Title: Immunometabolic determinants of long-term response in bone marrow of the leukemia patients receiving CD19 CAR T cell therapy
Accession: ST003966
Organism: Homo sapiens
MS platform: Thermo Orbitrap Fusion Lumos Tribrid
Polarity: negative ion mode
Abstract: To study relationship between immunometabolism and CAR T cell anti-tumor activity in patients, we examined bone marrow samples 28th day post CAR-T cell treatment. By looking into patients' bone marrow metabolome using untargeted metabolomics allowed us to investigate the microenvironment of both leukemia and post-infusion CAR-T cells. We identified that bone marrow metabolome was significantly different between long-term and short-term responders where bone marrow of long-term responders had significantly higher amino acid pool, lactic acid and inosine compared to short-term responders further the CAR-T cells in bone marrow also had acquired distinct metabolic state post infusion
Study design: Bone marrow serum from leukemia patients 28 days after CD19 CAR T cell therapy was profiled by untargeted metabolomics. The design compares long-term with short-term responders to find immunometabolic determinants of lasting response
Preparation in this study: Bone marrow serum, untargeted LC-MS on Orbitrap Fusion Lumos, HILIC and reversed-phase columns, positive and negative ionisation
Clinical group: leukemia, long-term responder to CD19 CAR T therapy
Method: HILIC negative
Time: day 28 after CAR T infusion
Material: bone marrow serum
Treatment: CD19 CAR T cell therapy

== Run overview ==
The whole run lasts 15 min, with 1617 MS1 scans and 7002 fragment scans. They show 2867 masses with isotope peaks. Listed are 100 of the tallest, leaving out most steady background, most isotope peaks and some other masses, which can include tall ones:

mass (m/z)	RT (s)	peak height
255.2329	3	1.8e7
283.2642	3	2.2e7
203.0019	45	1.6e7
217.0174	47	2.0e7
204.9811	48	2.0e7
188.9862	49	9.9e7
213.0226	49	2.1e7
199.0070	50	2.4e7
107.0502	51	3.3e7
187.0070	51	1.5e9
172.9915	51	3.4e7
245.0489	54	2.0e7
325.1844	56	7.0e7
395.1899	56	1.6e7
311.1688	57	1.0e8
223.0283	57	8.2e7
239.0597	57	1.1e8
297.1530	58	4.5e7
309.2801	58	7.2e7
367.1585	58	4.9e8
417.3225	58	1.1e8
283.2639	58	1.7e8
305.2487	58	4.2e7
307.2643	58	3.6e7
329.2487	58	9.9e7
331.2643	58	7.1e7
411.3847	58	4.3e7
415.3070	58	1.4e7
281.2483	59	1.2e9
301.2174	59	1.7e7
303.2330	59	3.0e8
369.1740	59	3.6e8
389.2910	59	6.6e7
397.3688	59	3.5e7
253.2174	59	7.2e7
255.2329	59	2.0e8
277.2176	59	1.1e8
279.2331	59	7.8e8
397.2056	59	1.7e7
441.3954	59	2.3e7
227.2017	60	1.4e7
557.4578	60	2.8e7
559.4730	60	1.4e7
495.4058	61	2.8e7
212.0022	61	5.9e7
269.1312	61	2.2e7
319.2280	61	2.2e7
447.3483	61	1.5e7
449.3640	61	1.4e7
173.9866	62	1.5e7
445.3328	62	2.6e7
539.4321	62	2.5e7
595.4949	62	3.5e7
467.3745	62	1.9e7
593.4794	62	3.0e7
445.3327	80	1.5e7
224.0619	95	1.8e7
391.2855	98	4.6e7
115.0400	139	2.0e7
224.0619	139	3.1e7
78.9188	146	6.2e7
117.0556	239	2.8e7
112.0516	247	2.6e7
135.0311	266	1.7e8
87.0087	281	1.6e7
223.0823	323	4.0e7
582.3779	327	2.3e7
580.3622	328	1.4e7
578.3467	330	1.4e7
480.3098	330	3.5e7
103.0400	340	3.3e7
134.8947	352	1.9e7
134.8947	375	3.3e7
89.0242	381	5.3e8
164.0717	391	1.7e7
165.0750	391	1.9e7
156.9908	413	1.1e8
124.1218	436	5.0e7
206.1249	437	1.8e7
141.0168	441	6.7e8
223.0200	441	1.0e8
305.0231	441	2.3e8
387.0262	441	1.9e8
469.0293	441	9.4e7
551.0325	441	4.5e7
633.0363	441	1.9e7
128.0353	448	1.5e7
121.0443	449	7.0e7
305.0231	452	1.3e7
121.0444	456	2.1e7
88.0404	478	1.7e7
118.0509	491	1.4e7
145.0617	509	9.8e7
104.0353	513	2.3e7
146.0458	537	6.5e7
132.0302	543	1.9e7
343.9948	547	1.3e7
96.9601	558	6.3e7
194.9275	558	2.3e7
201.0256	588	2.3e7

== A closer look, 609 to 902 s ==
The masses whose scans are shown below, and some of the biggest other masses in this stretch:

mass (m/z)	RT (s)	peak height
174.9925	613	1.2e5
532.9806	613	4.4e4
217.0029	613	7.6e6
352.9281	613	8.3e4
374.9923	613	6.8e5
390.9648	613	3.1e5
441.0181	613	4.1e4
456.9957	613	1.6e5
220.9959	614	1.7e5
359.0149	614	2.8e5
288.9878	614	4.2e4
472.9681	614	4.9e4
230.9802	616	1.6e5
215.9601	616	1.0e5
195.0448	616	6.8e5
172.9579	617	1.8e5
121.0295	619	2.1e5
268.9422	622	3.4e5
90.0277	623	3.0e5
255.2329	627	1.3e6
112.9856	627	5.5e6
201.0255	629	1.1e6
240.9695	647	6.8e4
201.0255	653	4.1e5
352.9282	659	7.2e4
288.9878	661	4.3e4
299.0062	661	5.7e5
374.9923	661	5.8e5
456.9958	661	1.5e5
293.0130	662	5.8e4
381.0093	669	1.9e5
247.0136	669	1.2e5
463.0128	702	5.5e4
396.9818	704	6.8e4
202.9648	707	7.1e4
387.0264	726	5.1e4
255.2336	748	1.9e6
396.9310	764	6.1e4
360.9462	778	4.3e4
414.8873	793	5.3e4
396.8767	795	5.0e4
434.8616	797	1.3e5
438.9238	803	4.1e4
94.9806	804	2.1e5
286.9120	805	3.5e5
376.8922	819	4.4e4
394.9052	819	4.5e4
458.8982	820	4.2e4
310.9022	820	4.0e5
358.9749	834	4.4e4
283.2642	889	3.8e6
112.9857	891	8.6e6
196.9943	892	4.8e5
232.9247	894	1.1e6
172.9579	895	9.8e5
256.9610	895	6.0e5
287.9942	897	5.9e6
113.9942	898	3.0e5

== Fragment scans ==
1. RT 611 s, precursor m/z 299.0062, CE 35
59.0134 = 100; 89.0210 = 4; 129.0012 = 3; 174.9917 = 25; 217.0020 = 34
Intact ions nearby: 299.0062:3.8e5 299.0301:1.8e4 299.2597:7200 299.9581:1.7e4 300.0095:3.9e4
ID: By mass alone: 59.0134 C2H3O2-. Ranked ion formulas (unconfirmed): C9H4FN4O7-, score 0.11.

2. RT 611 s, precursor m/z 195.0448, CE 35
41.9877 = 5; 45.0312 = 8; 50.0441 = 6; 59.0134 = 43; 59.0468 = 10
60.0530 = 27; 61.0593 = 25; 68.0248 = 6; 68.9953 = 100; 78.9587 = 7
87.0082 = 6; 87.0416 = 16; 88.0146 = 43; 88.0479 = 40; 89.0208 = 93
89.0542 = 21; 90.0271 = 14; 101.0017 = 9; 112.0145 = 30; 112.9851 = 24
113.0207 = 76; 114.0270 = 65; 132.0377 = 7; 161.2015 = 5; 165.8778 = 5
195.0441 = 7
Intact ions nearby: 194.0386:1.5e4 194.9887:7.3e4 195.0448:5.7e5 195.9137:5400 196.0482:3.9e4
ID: By mass alone: 87.0082 C3H3O3-, 68.0248 C2H2N3-, 59.0134 C2H3O2-.

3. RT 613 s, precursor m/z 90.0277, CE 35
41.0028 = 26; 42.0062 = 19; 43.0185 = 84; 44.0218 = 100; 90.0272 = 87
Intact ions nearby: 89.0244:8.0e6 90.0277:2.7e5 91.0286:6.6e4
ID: Ion formula C3H5O3-; adduct and structure open. What was isolated is the M+1 isotope of that ion.

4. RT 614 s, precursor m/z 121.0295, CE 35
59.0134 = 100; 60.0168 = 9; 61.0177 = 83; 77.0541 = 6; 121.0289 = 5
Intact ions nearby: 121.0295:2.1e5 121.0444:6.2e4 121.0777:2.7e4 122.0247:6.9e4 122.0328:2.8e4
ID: Likely formula C7H6O2 ([M-H]-, ion C7H5O2-).

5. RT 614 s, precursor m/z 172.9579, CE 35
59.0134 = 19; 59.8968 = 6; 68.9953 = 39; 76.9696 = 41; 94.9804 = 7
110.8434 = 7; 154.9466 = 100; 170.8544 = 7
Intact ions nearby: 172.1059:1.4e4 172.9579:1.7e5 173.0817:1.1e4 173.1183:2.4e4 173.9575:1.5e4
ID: Likely inorganic or metal-containing ion. Estimated probability 0.80.

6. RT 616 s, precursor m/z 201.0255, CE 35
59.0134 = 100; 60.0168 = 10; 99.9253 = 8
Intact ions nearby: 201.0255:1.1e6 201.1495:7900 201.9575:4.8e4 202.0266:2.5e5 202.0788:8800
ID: Not annotated.

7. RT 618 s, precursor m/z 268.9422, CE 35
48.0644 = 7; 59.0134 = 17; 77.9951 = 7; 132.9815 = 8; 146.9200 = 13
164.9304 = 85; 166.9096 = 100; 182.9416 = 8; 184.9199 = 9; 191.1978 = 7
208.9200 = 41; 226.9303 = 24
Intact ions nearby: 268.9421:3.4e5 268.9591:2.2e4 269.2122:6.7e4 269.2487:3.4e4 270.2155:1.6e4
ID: Likely inorganic or metal-containing ion. Estimated probability 0.80.

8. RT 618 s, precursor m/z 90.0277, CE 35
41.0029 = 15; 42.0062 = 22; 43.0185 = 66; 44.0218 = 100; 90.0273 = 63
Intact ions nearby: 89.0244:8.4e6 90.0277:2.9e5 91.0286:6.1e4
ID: Ion formula C3H5O3-; adduct and structure open. What was isolated is the M+1 isotope of that ion.

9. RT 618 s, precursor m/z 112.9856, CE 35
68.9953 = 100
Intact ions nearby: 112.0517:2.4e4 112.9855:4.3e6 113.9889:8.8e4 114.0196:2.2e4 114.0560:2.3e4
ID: [M-H]- of C2HF3O2, probably Trifluoroacetic acid, O=C(O)C(F)(F)F. Estimated probability 0.76.
Possible structures for C2HF3O2 [M-H]- (probability): 0.76 Trifluoroacetic acid, O=C(O)C(F)(F)F; 0.24 other
Peaks: 68.9953 CF3- loss of CO2

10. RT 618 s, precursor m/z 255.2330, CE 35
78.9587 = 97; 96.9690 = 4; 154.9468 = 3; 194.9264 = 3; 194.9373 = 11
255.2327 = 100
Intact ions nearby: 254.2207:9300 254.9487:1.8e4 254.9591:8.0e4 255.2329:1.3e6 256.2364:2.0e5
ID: Tentative composition C16H31O2-. Some main peaks are unassigned, so the spectrum may be mixed.

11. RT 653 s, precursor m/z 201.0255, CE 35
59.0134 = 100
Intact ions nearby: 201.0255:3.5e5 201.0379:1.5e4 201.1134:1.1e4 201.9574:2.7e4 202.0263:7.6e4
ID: Not annotated.

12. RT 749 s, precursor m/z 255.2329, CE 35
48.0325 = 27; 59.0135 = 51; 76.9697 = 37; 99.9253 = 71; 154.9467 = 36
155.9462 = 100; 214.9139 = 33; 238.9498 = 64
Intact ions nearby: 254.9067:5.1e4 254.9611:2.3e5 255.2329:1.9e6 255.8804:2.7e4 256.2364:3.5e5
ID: Ion formula C16H31O2-; adduct and structure open. A better scan would help confirm this. Some main peaks are unassigned, so the spectrum may be mixed.

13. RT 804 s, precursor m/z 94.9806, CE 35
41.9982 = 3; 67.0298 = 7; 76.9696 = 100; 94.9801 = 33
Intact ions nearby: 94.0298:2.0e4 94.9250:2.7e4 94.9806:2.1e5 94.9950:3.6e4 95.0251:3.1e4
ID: Likely inorganic or metal-containing ion. Estimated probability 0.80.

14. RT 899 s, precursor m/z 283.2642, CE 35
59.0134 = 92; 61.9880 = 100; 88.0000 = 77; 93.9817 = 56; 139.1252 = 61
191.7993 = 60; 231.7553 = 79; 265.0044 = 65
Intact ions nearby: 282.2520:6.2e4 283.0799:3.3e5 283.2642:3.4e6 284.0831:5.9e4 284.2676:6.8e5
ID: Tentative composition C18H35O2-. Some main peaks are unassigned, so the spectrum may be mixed.

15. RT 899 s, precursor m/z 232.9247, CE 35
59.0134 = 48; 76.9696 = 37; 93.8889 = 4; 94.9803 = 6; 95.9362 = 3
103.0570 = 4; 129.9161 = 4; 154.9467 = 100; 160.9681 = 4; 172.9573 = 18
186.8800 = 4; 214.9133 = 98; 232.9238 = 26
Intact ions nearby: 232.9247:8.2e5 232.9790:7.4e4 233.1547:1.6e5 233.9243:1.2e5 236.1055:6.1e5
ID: Likely inorganic or metal-containing ion. Estimated probability 0.80.

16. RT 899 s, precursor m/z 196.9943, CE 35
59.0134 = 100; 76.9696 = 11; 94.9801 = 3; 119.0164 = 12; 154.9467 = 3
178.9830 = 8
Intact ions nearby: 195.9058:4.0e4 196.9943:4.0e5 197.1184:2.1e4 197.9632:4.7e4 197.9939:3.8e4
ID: Ranked ion formulas (unconfirmed): C5H9O4S2-, score 0.65. Top candidate: [M-H]- of C5H10O4S2. If C5H9O4S2-: peaks explained: 178.9830 C5H7O3S2-, 119.0164 C4H7O2S-, 76.9696 CHO2S-, 59.0134 C2H3O2-.

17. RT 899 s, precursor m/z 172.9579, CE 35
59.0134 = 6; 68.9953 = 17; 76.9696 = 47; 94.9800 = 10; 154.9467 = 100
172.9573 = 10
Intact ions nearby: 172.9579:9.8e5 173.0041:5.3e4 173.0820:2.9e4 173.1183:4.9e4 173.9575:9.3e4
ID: Likely inorganic or metal-containing ion. Estimated probability 0.80.

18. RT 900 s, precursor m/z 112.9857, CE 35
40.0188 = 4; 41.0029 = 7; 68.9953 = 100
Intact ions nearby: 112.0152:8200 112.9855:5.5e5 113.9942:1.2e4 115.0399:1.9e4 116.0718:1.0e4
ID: Tentatively Trifluoroacetic acid, O=C(O)C(F)(F)F or a related isomer (C2HF3O2, [M-H]-). Estimated probability 0.52. Class: Carboxylic acids and derivatives.
Possible structures for C2HF3O2 [M-H]- (probability): 0.49 Trifluoroacetic acid, O=C(O)C(F)(F)F; 0.51 other
Peaks: 68.9953 CF3- loss of CO2

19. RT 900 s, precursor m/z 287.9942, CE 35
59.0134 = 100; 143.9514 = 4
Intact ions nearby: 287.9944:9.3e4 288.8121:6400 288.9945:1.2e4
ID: By mass alone: 59.0134 C2H3O2-. Ranked ion formulas (unconfirmed): C8H8N3O5P2-, score 0.16.

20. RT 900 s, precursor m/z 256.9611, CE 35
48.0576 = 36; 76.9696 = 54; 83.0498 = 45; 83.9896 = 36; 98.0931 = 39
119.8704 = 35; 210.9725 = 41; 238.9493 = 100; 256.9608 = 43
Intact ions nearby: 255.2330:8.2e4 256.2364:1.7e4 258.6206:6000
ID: Likely inorganic or metal-containing ion. A better scan would help confirm this. Estimated probability 0.78.

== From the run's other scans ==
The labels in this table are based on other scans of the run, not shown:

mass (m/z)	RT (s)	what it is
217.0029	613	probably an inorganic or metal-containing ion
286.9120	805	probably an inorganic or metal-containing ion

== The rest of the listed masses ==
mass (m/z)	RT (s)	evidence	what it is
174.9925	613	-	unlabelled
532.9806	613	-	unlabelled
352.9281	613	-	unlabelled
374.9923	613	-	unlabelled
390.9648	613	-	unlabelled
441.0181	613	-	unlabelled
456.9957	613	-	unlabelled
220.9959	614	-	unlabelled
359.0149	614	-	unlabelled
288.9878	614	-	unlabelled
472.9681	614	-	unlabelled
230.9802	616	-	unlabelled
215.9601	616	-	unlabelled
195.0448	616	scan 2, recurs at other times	unlabelled (perhaps background, or a peak's tail)
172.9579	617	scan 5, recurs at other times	probably an inorganic or metal-containing ion (perhaps background, or a peak's tail)
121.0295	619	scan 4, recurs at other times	probably C7H6O2 [M-H]- (perhaps background, or a peak's tail)
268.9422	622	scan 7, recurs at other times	probably an inorganic or metal-containing ion (perhaps background, or a peak's tail)
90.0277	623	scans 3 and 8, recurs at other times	perhaps an isotope peak of C3H5O3- (perhaps background, or a peak's tail)
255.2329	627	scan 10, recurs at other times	tentatively C16H31O2- (the spectrum may be mixed) (perhaps background, or a peak's tail)
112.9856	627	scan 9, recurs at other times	likely Trifluoroacetic acid, C2HF3O2 [M-H]-, usually a lab contaminant (perhaps background, or a peak's tail)
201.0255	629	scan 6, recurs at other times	unlabelled (perhaps background, or a peak's tail)
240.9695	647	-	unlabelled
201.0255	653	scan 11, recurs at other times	unlabelled (perhaps background, or a peak's tail)
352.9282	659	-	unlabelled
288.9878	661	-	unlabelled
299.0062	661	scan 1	unlabelled
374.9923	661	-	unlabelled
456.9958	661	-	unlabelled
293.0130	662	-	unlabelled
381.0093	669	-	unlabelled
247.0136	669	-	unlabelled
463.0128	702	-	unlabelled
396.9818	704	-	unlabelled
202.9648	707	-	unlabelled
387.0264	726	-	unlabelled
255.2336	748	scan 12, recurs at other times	probably C16H31O2- (the spectrum may be mixed) (perhaps background, or a peak's tail)
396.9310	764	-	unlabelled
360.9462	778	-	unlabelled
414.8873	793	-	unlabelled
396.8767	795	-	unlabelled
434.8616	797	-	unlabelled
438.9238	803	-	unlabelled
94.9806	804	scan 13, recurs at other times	probably an inorganic or metal-containing ion (perhaps background, or a peak's tail)
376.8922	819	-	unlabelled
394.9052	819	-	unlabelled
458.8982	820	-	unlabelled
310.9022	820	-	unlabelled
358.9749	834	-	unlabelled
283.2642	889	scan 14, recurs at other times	tentatively C18H35O2- (the spectrum may be mixed) (perhaps background, or a peak's tail)
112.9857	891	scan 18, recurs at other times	tentatively Trifluoroacetic acid or an isomer, C2HF3O2 [M-H]-, usually a lab contaminant (perhaps background, or a peak's tail)
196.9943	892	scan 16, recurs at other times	unlabelled (perhaps background, or a peak's tail)
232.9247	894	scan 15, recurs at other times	probably an inorganic or metal-containing ion (perhaps background, or a peak's tail)
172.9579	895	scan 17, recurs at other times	probably an inorganic or metal-containing ion (perhaps background, or a peak's tail)
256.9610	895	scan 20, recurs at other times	probably an inorganic or metal-containing ion (perhaps background, or a peak's tail)
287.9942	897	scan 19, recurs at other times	unlabelled (perhaps background, or a peak's tail)
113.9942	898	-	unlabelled